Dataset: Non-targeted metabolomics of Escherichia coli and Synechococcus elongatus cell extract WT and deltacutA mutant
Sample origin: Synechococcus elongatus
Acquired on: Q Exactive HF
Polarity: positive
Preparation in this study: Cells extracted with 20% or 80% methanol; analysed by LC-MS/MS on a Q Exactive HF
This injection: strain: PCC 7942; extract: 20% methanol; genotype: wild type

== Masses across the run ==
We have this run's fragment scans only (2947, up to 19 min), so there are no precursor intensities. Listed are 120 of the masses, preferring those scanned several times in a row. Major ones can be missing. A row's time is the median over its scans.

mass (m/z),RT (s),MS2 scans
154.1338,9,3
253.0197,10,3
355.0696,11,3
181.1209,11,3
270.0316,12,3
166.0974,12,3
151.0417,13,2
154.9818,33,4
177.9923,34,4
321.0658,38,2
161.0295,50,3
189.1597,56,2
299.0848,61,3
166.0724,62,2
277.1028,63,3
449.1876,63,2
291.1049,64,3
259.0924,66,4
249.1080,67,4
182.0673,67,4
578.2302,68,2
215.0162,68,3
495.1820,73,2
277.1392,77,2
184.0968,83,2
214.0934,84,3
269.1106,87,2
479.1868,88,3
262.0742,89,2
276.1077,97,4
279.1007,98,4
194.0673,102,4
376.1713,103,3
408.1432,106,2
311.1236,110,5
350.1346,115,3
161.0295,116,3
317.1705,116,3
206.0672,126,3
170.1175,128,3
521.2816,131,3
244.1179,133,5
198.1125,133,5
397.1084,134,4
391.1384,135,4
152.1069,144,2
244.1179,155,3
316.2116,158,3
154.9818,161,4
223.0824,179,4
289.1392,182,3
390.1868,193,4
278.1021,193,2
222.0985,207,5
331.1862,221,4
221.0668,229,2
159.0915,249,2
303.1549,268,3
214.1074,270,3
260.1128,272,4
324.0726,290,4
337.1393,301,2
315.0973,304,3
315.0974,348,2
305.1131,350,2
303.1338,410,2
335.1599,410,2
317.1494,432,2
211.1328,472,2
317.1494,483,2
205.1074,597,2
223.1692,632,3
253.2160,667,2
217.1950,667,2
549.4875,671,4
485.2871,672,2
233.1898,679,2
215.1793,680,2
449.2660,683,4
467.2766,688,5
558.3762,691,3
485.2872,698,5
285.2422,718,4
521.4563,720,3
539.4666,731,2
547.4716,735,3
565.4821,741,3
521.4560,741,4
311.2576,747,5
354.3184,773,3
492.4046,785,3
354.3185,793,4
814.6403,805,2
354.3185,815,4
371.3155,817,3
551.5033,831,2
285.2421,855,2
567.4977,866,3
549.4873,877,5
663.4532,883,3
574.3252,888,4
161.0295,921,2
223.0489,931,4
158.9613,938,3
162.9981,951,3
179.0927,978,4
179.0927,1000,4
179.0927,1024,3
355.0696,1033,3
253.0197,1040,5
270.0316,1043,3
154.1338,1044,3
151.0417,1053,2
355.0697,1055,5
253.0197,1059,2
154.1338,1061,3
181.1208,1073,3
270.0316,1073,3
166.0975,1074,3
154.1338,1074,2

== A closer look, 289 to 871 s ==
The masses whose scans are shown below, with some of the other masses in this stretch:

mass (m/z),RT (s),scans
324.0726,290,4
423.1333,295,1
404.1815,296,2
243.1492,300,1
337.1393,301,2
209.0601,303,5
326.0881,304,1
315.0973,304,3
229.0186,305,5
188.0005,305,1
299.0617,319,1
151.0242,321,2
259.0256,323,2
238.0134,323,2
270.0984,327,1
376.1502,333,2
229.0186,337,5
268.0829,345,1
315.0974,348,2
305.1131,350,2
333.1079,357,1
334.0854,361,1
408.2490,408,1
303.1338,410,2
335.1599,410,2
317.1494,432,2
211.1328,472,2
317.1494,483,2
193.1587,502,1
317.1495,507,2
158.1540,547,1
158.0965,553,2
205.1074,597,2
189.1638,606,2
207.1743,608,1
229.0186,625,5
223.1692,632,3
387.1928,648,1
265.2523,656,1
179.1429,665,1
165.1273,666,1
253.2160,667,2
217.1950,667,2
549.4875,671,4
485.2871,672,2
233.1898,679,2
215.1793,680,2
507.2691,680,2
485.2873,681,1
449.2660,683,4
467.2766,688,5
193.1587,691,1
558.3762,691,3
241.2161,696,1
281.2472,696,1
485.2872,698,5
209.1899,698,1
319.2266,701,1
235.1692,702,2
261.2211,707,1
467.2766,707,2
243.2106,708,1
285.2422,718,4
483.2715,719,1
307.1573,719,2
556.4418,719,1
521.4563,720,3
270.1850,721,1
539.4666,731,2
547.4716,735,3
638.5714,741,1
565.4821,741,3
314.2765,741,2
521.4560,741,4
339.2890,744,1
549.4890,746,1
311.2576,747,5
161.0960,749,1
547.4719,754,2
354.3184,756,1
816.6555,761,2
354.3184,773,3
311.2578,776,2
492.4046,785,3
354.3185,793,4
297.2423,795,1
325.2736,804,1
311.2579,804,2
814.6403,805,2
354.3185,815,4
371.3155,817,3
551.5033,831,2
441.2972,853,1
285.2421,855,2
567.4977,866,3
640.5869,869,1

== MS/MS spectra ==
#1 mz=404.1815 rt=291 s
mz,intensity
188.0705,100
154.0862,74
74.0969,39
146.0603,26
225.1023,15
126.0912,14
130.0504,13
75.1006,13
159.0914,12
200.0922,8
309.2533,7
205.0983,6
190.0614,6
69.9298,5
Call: Likely formula C20H25N3O6 ([M+H]+, ion C20H26N3O6+). Estimated probability 1.00.
Chance of each structure for C20H25N3O6 [M+H]+: CCCC(=O)NC(CCC(=O)NC(Cc1c[nH]c2ccccc12)C(=O)O)C(=O)O (in silico) (0.17) | none of these (0.83)
Peak formulas, by exact mass: 225.1023 C14H13N2O+ | 205.0983 C11H13N2O2+ | 200.0922 C9H14NO4+ | 190.0614 C9H8N3O2+ | 188.0705 C11H10NO2+ | 159.0914 C10H11N2+ | 154.0862 C8H12NO2+ | 146.0603 C9H8NO+ | 130.0504 C5H8NO3+ | 126.0912 C7H12NO+ | 74.0969 C4H12N+

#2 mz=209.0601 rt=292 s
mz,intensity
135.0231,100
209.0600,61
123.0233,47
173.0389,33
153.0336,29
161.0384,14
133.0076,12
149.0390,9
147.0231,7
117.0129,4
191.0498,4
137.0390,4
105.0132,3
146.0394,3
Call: Neutral losses: 2 H2O to 173.0389. Tentative formulas, best first: C14H9O2+, score 0.88. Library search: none.

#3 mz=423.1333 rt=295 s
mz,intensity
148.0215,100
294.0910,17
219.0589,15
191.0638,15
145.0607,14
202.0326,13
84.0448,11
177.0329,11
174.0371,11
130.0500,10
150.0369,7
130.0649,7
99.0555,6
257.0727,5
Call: Likely formula C18H22N4O6S ([M+H]+, ion C18H23N4O6S+). Estimated probability 0.99. Class: Carboxylic acids and derivatives.
Chance of each structure for C18H22N4O6S [M+H]+: NC(CCC(=O)NC(CSc1c[nH]c2ccccc12)C(=O)NCC(=O)O)C(=O)O (in silico) (0.17) | NC(CCC(=O)NC(CSc1cc2ccccc2[nH]1)C(=O)NCC(=O)O)C(=O)O (in silico) (0.03) | none of these (0.80)
Peak formulas, by exact mass: 294.0910 C13H16N3O3S+ | 219.0589 C11H11N2OS+ | 202.0326 C11H8NOS+ | 191.0638 C10H11N2S+ | 174.0371 C10H8NS+ | 150.0369 C8H8NS+ | 148.0215 C8H6NS+ | 145.0607 C5H9N2O3+ | 130.0649 C9H8N+ | 130.0500 C5H8NO3+ | 99.0555 C4H7N2O+ | 84.0448 C4H6NO+

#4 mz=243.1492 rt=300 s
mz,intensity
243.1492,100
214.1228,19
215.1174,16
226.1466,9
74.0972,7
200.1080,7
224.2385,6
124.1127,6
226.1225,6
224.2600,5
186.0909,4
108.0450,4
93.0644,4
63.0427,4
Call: Likely formula C15H18N2O ([M+H]+, ion C15H19N2O+). Estimated probability 0.76.
Peak formulas, by exact mass: 243.1492 C15H19N2O+ (precursor) | 226.1466 C15H18N2+• | 226.1225 C15H16NO+ (loss of NH3) | 215.1174 C13H15N2O+ (loss of C2H4) | 214.1228 C14H16NO+ (loss of CH3N) | 200.1080 C13H14NO+ (loss of C2H5N) | 186.0909 C12H12NO+ (loss of C3H7N) | 124.1127 C8H14N+ | 108.0450 C6H6NO+ | 74.0972 C4H12N+

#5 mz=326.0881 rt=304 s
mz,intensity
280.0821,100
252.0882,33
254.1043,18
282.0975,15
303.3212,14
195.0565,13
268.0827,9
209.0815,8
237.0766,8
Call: Neutral losses: CO2 to 282.0975, CH2O2 to 280.0821, C2H2O3 to 252.0882. Tentative formulas, best first: C15H20NO3S2+, score 0.33. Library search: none.

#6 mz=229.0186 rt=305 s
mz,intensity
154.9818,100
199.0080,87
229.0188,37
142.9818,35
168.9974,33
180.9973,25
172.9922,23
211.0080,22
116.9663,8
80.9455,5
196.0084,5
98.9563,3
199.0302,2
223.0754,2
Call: Neutral losses: H2O to 211.0080, CH2O to 199.0080, C2H4O2 to 168.9974. Formula: undetermined. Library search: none.

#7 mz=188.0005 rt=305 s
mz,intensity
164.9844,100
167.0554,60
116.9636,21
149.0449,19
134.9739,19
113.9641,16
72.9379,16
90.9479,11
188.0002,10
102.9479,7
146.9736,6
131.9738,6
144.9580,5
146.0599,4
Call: Likely inorganic or metal-containing ion. Estimated probability 0.80.

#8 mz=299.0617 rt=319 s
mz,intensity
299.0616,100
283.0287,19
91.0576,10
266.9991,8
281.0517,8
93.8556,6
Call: Likely metal adduct ion. Estimated probability 0.52.

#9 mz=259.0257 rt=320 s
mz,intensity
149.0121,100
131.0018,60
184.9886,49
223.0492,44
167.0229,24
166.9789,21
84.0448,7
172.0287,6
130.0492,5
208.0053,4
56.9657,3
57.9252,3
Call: Likely metal adduct ion. Estimated probability 0.63.

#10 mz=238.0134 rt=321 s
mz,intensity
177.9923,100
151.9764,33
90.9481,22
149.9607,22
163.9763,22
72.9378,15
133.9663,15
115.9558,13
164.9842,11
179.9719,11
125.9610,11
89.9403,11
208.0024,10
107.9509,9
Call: Likely inorganic or metal-containing ion. Estimated probability 0.80.

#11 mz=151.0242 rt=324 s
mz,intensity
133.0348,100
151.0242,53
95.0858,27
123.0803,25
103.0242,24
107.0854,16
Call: Formula: undetermined. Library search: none.

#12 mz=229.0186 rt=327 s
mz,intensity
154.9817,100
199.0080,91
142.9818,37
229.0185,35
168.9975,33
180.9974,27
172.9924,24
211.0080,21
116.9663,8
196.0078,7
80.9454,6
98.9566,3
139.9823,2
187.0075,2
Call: Neutral losses: H2O to 211.0080, CH2O to 199.0080, C2H4O2 to 168.9975. Formula: undetermined. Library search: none.

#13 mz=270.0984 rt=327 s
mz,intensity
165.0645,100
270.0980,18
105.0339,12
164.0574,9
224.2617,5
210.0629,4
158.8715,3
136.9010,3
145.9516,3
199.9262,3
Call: Formula: undetermined. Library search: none.

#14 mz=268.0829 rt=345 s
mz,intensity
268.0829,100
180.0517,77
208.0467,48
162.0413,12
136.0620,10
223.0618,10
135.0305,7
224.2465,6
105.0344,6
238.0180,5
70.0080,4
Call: Likely formula C13H9N5O2 ([M+H]+, ion C13H10N5O2+). Estimated probability 0.98. Class: Organooxygen compounds.
Chance of each structure for C13H9N5O2 [M+H]+: Nc1nc(=O)c2nc(C(=O)c3ccccc3)cnc2[nH]1 (in silico) (0.14) | Nc1nc2nc(C(=O)c3ccccc3)cnc2c(=O)[nH]1 (in silico) (0.08) | none of these (0.78)
Peak formulas, by exact mass: 268.0829 C13H10N5O2+ (precursor) | 223.0618 C12H7N4O+ (loss of CH3NO) | 180.0517 C6H6N5O2+ (loss of C7H4) | 162.0413 C6H4N5O+ | 136.0620 C5H6N5+ | 135.0305 C5H3N4O+ | 105.0344 C7H5O+

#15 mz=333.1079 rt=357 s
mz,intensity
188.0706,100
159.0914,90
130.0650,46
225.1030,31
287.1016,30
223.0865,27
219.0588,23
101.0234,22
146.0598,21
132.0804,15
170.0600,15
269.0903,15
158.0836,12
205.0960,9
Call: Likely formula C16H16N2O6 ([M+H]+, ion C16H17N2O6+). Estimated probability 1.00. Class: Carboxylic acids and derivatives.
Chance of each structure for C16H16N2O6 [M+H]+: O=C(O)CCC(=O)C(=O)NC(Cc1c[nH]c2ccccc12)C(=O)O (in silico) (0.12) | O=C(CCC(=O)C(=O)O)NC(Cc1c[nH]c2ccccc12)C(=O)O (in silico) (0.08) | none of these (0.80)
Peak formulas, by exact mass: 269.0903 C12H15NO6+• | 225.1030 C14H13N2O+ | 223.0865 C14H11N2O+ | 188.0706 C11H10NO2+ | 170.0600 C11H8NO+ | 159.0914 C10H11N2+ | 158.0836 C10H10N2+• | 146.0598 C9H8NO+ | 132.0804 C9H10N+ | 130.0650 C9H8N+ | 101.0234 C4H5O3+

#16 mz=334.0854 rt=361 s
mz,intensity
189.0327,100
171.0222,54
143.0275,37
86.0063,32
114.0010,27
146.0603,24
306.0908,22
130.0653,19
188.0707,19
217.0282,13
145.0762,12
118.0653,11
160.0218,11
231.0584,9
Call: Likely formula C15H15N3O4S ([M+H]+, ion C15H16N3O4S+). Estimated probability 0.95. Class: Carboxylic acids and derivatives.
Peak formulas, by exact mass: 306.0908 C14H16N3O3S+ (loss of CO) | 231.0584 C12H11N2OS+ | 217.0282 C7H9N2O4S+ | 188.0707 C11H10NO2+ | 160.0218 C9H6NS+ | 146.0603 C9H8NO+ | 145.0762 C9H9N2+ | 143.0275 C5H7N2OS+ | 130.0653 C9H8N+ | 118.0653 C8H8N+ | 114.0010 C4H4NOS+ | 86.0063 C3H4NS+

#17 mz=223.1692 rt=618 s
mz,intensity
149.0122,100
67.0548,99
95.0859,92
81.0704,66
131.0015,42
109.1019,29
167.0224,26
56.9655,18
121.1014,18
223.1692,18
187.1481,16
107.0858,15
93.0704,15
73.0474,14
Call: Ion formula C14H23O2+; adduct and structure open. Estimated probability 0.99.
Peak formulas, by exact mass: 223.1692 C14H23O2+ (precursor) | 187.1481 C14H19+ (loss of 2 H2O) | 121.1014 C9H13+ | 109.1019 C8H13+ | 107.0858 C8H11+ | 95.0859 C7H11+ | 93.0704 C7H9+ | 81.0704 C6H9+ | 67.0548 C5H7+

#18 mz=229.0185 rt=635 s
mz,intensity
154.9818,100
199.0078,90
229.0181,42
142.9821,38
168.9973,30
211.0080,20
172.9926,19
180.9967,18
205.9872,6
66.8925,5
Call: Neutral losses: H2O to 211.0080, CH2O to 199.0078, C2H4O2 to 168.9973. Formula: undetermined. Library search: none.

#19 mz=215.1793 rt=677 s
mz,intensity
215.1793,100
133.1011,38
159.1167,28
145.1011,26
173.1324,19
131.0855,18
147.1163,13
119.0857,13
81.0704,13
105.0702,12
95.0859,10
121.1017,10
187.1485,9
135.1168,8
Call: Ion formula C16H23+; adduct and structure open. Estimated probability 1.00.
Peak formulas, by exact mass: 215.1793 C16H23+ (precursor) | 187.1485 C14H19+ (loss of C2H4) | 173.1324 C13H17+ (loss of C3H6) | 159.1167 C12H15+ (loss of C4H8) | 147.1163 C11H15+ (loss of C5H8) | 145.1011 C11H13+ (loss of C5H10) | 135.1168 C10H15+ (loss of C6H8) | 133.1011 C10H13+ (loss of C6H10) | 131.0855 C10H11+ (loss of C6H12) | 121.1017 C9H13+ (loss of C7H10) | 119.0857 C9H11+ (loss of C7H12) | 105.0702 C8H9+ | 95.0859 C7H11+ | 81.0704 C6H9+

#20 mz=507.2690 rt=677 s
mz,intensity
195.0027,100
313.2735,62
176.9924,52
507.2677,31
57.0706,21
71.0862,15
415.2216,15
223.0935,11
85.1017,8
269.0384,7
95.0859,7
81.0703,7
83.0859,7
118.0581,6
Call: Probably LPG 16:0, C22H45O9P, as [M+Na]+. Estimated probability 0.90.
Peak formulas, by exact mass: 507.2677 C22H45NaO9P+ (precursor) | 415.2216 C19H37NaO6P+ (loss of C3H8O3) | 313.2735 C19H37O3+ | 195.0027 C3H9NaO6P+ | 176.9924 C3H7NaO5P+ | 95.0859 C7H11+ | 85.1017 C6H13+ | 83.0859 C6H11+ | 81.0703 C6H9+ | 71.0862 C5H11+ | 57.0706 C4H9+

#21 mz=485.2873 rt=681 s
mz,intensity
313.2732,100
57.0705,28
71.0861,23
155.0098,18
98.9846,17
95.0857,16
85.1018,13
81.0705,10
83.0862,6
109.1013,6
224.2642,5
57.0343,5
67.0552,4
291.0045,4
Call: Elutes with scan 20, and the two masses fit one molecule, C22H45O9P, as [M+Na]+ there and [M+H]+ here. A weak lead: LPG 16:0, C22H45O9P, [M+H]+. Estimated probability 0.53.
Peak formulas, by exact mass: 313.2732 C19H37O3+ | 155.0098 C3H8O5P+ | 109.1013 C8H13+ | 98.9846 H4O4P+ | 95.0857 C7H11+ | 85.1018 C6H13+ | 83.0862 C6H11+ | 81.0705 C6H9+ | 71.0861 C5H11+ | 67.0552 C5H7+ | 57.0705 C4H9+ | 57.0343 C3H5O+

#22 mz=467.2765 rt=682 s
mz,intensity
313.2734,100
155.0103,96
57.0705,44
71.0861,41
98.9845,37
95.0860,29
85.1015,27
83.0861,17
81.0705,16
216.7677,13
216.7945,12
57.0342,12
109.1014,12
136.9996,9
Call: Tentative composition C22H44O8P+. Estimated probability 0.68.
Peak formulas, by exact mass: 313.2734 C19H37O3+ | 155.0103 C3H8O5P+ | 136.9996 C3H6O4P+ | 109.1014 C8H13+ | 98.9845 H4O4P+ | 95.0860 C7H11+ | 85.1015 C6H13+ | 83.0861 C6H11+ | 81.0705 C6H9+ | 71.0861 C5H11+ | 57.0705 C4H9+ | 57.0342 C3H5O+

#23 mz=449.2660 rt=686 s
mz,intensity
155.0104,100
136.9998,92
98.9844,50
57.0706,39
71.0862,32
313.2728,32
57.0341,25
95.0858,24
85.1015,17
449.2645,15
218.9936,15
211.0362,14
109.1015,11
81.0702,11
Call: Low-mass fragments fit 109.1015 C8H13+, 95.0858 C7H11+, 85.1015 C6H13+, 81.0702 C6H9+. Tentative formulas, best first: C22H42O7P+, score 0.38. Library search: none.

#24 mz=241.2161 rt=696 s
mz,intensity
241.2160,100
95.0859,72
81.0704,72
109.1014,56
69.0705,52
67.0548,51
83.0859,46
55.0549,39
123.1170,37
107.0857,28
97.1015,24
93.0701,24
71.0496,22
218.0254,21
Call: Ion formula C15H29O2+; adduct and structure open. Estimated probability 0.99.
Peak formulas, by exact mass: 241.2160 C15H29O2+ (precursor) | 123.1170 C9H15+ | 109.1014 C8H13+ | 107.0857 C8H11+ | 97.1015 C7H13+ | 95.0859 C7H11+ | 93.0701 C7H9+ | 83.0859 C6H11+ | 81.0704 C6H9+ | 71.0496 C4H7O+ | 69.0705 C5H9+ | 67.0548 C5H7+ | 55.0549 C4H7+

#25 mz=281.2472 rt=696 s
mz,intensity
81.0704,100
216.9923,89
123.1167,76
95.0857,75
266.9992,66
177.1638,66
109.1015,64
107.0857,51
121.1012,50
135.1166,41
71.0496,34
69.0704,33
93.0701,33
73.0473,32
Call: Ion formula C18H33O2+; adduct and structure open. Estimated probability 1.00.
Peak formulas, by exact mass: 177.1638 C13H21+ | 135.1166 C10H15+ | 123.1167 C9H15+ | 121.1012 C9H13+ | 109.1015 C8H13+ | 107.0857 C8H11+ | 95.0857 C7H11+ | 93.0701 C7H9+ | 81.0704 C6H9+ | 71.0496 C4H7O+ | 69.0704 C5H9+

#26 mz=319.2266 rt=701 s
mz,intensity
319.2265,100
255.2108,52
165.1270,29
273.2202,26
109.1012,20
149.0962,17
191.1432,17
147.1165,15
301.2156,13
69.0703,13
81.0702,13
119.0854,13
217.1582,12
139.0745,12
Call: Likely formula C20H30O3 ([M+H]+, ion C20H31O3+). Estimated probability 0.92. Class: Prenol lipids.
Peak formulas, by exact mass: 319.2265 C20H31O3+ (precursor) | 301.2156 C20H29O2+ (loss of H2O) | 255.2108 C19H27+ (loss of CH2O2 + H2O) | 217.1582 C15H21O+ | 191.1432 C13H19O+ | 165.1270 C11H17O+ | 149.0962 C10H13O+ | 147.1165 C11H15+ | 119.0854 C9H11+ | 109.1012 C8H13+ | 81.0702 C6H9+ | 69.0703 C5H9+

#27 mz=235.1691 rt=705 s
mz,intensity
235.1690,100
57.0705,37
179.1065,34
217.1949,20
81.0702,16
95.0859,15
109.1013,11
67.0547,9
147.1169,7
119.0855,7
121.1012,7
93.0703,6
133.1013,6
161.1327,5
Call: Likely formula C15H22O2 ([M+H]+, ion C15H23O2+). Estimated probability 0.98.
Chance of each structure for C15H22O2 [M+H]+: 3,5-Ditert-butyl-4-hydroxybenzaldehyde, CC(C)(C)c1cc(C=O)cc(C(C)(C)C)c1O (0.22) | 3,5-Di-tert-butylsalicylaldehyde, CC(C)(C)c1cc(C=O)c(O)c(C(C)(C)C)c1 (0.13) | 3,5-Di-tert-butylbenzoic acid, CC(C)(C)c1cc(C(=O)O)cc(C(C)(C)C)c1 (0.04) | none of these (0.61)
Peak formulas, by exact mass: 235.1690 C15H23O2+ (precursor) | 179.1065 C11H15O2+ (loss of C4H8) | 161.1327 C12H17+ (loss of C3H6O2) | 147.1169 C11H15+ (loss of C4H8O2) | 133.1013 C10H13+ | 121.1012 C9H13+ | 119.0855 C9H11+ | 109.1013 C8H13+ | 95.0859 C7H11+ | 93.0703 C7H9+ | 81.0702 C6H9+ | 67.0547 C5H7+ | 57.0705 C4H9+

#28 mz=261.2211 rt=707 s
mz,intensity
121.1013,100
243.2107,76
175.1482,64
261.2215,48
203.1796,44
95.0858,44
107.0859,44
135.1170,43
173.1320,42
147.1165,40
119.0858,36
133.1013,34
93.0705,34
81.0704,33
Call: Ion formula C18H29O+; adduct and structure open. Estimated probability 1.00. Class: Fatty Acyls.
Peak formulas, by exact mass: 261.2215 C18H29O+ (precursor) | 243.2107 C18H27+ (loss of H2O) | 203.1796 C15H23+ (loss of C3H6O) | 175.1482 C13H19+ (loss of C5H10O) | 173.1320 C13H17+ (loss of C5H12O) | 147.1165 C11H15+ | 135.1170 C10H15+ | 133.1013 C10H13+ | 121.1013 C9H13+ | 119.0858 C9H11+ | 107.0859 C8H11+ | 95.0858 C7H11+ | 93.0705 C7H9+ | 81.0704 C6H9+

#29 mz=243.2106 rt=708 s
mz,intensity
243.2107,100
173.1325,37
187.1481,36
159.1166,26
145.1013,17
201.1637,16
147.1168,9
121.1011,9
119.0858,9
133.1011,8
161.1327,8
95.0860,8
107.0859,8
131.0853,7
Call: Ion formula C18H27+; adduct and structure open. Estimated probability 1.00.
Peak formulas, by exact mass: 243.2107 C18H27+ (precursor) | 201.1637 C15H21+ (loss of C3H6) | 187.1481 C14H19+ (loss of C4H8) | 173.1325 C13H17+ (loss of C5H10) | 161.1327 C12H17+ (loss of C6H10) | 159.1166 C12H15+ (loss of C6H12) | 147.1168 C11H15+ (loss of C7H12) | 145.1013 C11H13+ (loss of C7H14) | 133.1011 C10H13+ | 131.0853 C10H11+ | 121.1011 C9H13+ | 119.0858 C9H11+ | 107.0859 C8H11+ | 95.0860 C7H11+

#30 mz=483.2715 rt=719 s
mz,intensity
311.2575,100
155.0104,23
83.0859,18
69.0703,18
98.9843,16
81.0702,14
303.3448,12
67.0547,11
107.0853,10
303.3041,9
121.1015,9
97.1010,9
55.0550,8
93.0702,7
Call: Likely formula C22H43O9P ([M+H]+, ion C22H44O9P+). Estimated probability 0.94. Class: Glycerophospholipids.
Peak formulas, by exact mass: 311.2575 C19H35O3+ | 155.0104 C3H8O5P+ | 121.1015 C9H13+ | 107.0853 C8H11+ | 98.9843 H4O4P+ | 97.1010 C7H13+ | 93.0702 C7H9+ | 83.0859 C6H11+ | 81.0702 C6H9+ | 69.0703 C5H9+ | 67.0547 C5H7+ | 55.0550 C4H7+

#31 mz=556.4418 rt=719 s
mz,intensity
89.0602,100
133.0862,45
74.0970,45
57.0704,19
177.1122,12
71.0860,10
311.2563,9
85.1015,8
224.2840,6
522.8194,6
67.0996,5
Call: Ion formula C28H62NO9+; adduct and structure open. Estimated probability 1.00. Class: Organooxygen compounds.
Peak formulas, by exact mass: 177.1122 C8H17O4+ | 133.0862 C6H13O3+ | 89.0602 C4H9O2+ | 85.1015 C6H13+ | 71.0860 C5H11+ | 57.0704 C4H9+

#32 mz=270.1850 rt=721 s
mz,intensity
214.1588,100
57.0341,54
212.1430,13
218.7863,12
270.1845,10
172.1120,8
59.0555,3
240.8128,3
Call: Likely formula C18H23NO ([M+H]+, ion C18H24NO+). Estimated probability 0.96.
Peak formulas, by exact mass: 270.1845 C18H24NO+ (precursor) | 214.1588 C15H20N+ (loss of C3H4O) | 212.1430 C15H18N+ (loss of C3H6O) | 172.1120 C12H14N+ (loss of C6H10O) | 57.0341 C3H5O+

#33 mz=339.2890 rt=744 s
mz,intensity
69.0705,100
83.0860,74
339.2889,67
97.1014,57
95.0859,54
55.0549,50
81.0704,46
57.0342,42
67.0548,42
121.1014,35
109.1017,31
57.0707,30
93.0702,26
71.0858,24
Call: Likely formula C21H40O4 ([M+H-H2O]+, ion C21H39O3+). Estimated probability 0.98. Class: Glycerolipids.
Peak formulas, by exact mass: 339.2889 C21H39O3+ (precursor) | 121.1014 C9H13+ | 109.1017 C8H13+ | 97.1014 C7H13+ | 95.0859 C7H11+ | 93.0702 C7H9+ | 83.0860 C6H11+ | 81.0704 C6H9+ | 71.0858 C5H11+ | 69.0705 C5H9+ | 67.0548 C5H7+ | 57.0707 C4H9+ | 57.0342 C3H5O+ | 55.0549 C4H7+

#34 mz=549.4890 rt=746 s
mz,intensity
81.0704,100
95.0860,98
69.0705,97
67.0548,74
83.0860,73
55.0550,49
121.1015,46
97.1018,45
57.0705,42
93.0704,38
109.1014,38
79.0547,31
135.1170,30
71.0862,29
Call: Low-mass fragments fit 135.1170 C10H15+, 121.1015 C9H13+, 109.1014 C8H13+, 95.0860 C7H11+, 93.0704 C7H9+, 83.0860 C6H11+, 81.0704 C6H9+, 79.0547 C6H7+. Formula: undetermined. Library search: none.

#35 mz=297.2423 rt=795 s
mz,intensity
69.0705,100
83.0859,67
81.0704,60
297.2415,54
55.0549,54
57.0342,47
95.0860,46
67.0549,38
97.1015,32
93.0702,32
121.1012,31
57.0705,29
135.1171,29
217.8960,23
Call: Ion formula C18H33O3+; adduct and structure open. Estimated probability 1.00. Class: Glycerolipids.
Peak formulas, by exact mass: 297.2415 C18H33O3+ (precursor) | 135.1171 C10H15+ | 121.1012 C9H13+ | 97.1015 C7H13+ | 95.0860 C7H11+ | 93.0702 C7H9+ | 83.0859 C6H11+ | 81.0704 C6H9+ | 69.0705 C5H9+ | 67.0549 C5H7+ | 57.0705 C4H9+ | 57.0342 C3H5O+ | 55.0549 C4H7+

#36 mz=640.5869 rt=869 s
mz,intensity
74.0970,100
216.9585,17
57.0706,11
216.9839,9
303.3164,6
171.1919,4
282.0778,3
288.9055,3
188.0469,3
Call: Ion formula C39H78NO5+; adduct and structure open. Estimated probability 0.96.
Peak formulas, by exact mass: 57.0706 C4H9+

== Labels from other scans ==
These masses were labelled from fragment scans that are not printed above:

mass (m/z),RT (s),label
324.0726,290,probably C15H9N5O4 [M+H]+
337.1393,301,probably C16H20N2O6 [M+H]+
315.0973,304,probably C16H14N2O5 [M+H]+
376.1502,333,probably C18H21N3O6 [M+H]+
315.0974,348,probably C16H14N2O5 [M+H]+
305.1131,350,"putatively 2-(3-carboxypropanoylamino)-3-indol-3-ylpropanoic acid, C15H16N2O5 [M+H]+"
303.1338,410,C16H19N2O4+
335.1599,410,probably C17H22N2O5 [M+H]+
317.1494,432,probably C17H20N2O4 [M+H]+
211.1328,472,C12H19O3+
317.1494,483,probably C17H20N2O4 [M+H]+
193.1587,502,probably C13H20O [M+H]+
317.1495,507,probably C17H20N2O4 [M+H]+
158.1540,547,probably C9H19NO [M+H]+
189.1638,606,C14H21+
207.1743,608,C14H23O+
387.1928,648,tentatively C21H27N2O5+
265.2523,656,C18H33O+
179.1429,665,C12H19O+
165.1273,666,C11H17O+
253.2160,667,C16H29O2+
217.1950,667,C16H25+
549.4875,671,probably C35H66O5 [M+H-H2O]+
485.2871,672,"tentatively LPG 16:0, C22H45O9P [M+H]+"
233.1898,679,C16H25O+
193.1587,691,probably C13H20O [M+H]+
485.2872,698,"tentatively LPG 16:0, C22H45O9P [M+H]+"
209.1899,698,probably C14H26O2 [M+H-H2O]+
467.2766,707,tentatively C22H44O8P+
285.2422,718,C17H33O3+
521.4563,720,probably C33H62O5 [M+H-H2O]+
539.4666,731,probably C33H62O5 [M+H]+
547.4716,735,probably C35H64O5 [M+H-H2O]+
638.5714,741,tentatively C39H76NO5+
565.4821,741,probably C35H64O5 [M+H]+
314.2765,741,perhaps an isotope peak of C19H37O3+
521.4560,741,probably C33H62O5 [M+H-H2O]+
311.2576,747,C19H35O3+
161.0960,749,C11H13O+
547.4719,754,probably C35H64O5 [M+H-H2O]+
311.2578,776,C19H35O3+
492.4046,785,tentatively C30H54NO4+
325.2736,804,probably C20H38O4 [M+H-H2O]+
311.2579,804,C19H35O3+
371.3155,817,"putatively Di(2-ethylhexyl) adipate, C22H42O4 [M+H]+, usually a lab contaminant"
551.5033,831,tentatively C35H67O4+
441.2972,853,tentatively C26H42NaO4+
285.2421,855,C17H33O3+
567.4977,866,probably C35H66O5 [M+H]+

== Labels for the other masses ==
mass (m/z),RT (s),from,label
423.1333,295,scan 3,probably C18H22N4O6S [M+H]+
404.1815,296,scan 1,probably C20H25N3O6 [M+H]+
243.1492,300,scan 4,probably C15H18N2O [M+H]+
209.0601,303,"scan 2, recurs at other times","unknown (perhaps background, or a peak's tail)"
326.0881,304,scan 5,unknown
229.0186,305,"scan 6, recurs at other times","unknown (perhaps background, or a peak's tail)"
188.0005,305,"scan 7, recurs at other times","probably an inorganic or metal-containing ion (perhaps background, or a peak's tail)"
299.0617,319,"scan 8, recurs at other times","probably a metal adduct ion (perhaps background, or a peak's tail)"
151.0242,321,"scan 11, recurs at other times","unknown (perhaps background, or a peak's tail)"
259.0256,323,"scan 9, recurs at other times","probably a metal adduct ion (perhaps background, or a peak's tail)"
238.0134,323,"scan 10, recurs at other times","probably an inorganic or metal-containing ion (perhaps background, or a peak's tail)"
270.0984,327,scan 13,unknown
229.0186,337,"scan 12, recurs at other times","unknown (perhaps background, or a peak's tail)"
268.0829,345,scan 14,probably C13H9N5O2 [M+H]+
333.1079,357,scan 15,probably C16H16N2O6 [M+H]+
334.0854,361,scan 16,probably C15H15N3O4S [M+H]+
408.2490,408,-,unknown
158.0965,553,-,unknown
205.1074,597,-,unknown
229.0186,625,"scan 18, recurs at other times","unknown (perhaps background, or a peak's tail)"
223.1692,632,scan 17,C14H23O2+
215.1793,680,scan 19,C16H23+
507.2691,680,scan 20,"likely LPG 16:0, C22H45O9P [M+Na]+"
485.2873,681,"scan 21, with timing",probably [M+H]+ of the molecule that gives 507.2691 (likely LPG 16:0)
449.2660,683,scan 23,unknown
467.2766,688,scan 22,tentatively C22H44O8P+
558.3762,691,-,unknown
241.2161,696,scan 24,C15H29O2+
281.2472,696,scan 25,C18H33O2+
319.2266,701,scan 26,probably C20H30O3 [M+H]+
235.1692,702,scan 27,probably C15H22O2 [M+H]+
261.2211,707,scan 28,C18H29O+
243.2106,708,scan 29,C18H27+
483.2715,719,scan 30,probably C22H43O9P [M+H]+
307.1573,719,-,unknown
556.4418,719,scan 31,C28H62NO9+
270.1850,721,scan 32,probably C18H23NO [M+H]+
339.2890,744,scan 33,probably C21H40O4 [M+H-H2O]+
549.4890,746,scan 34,unknown
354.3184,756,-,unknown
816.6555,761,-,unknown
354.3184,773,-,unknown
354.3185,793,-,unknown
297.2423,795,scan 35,C18H33O3+
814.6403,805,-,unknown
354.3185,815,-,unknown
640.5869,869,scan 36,C39H78NO5+

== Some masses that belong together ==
- At 680 s, 2 masses probably come from one molecule, likely LPG 16:0 (C22H45O9P): 507.2691 [M+Na]+ and 485.2873 [M+H]+.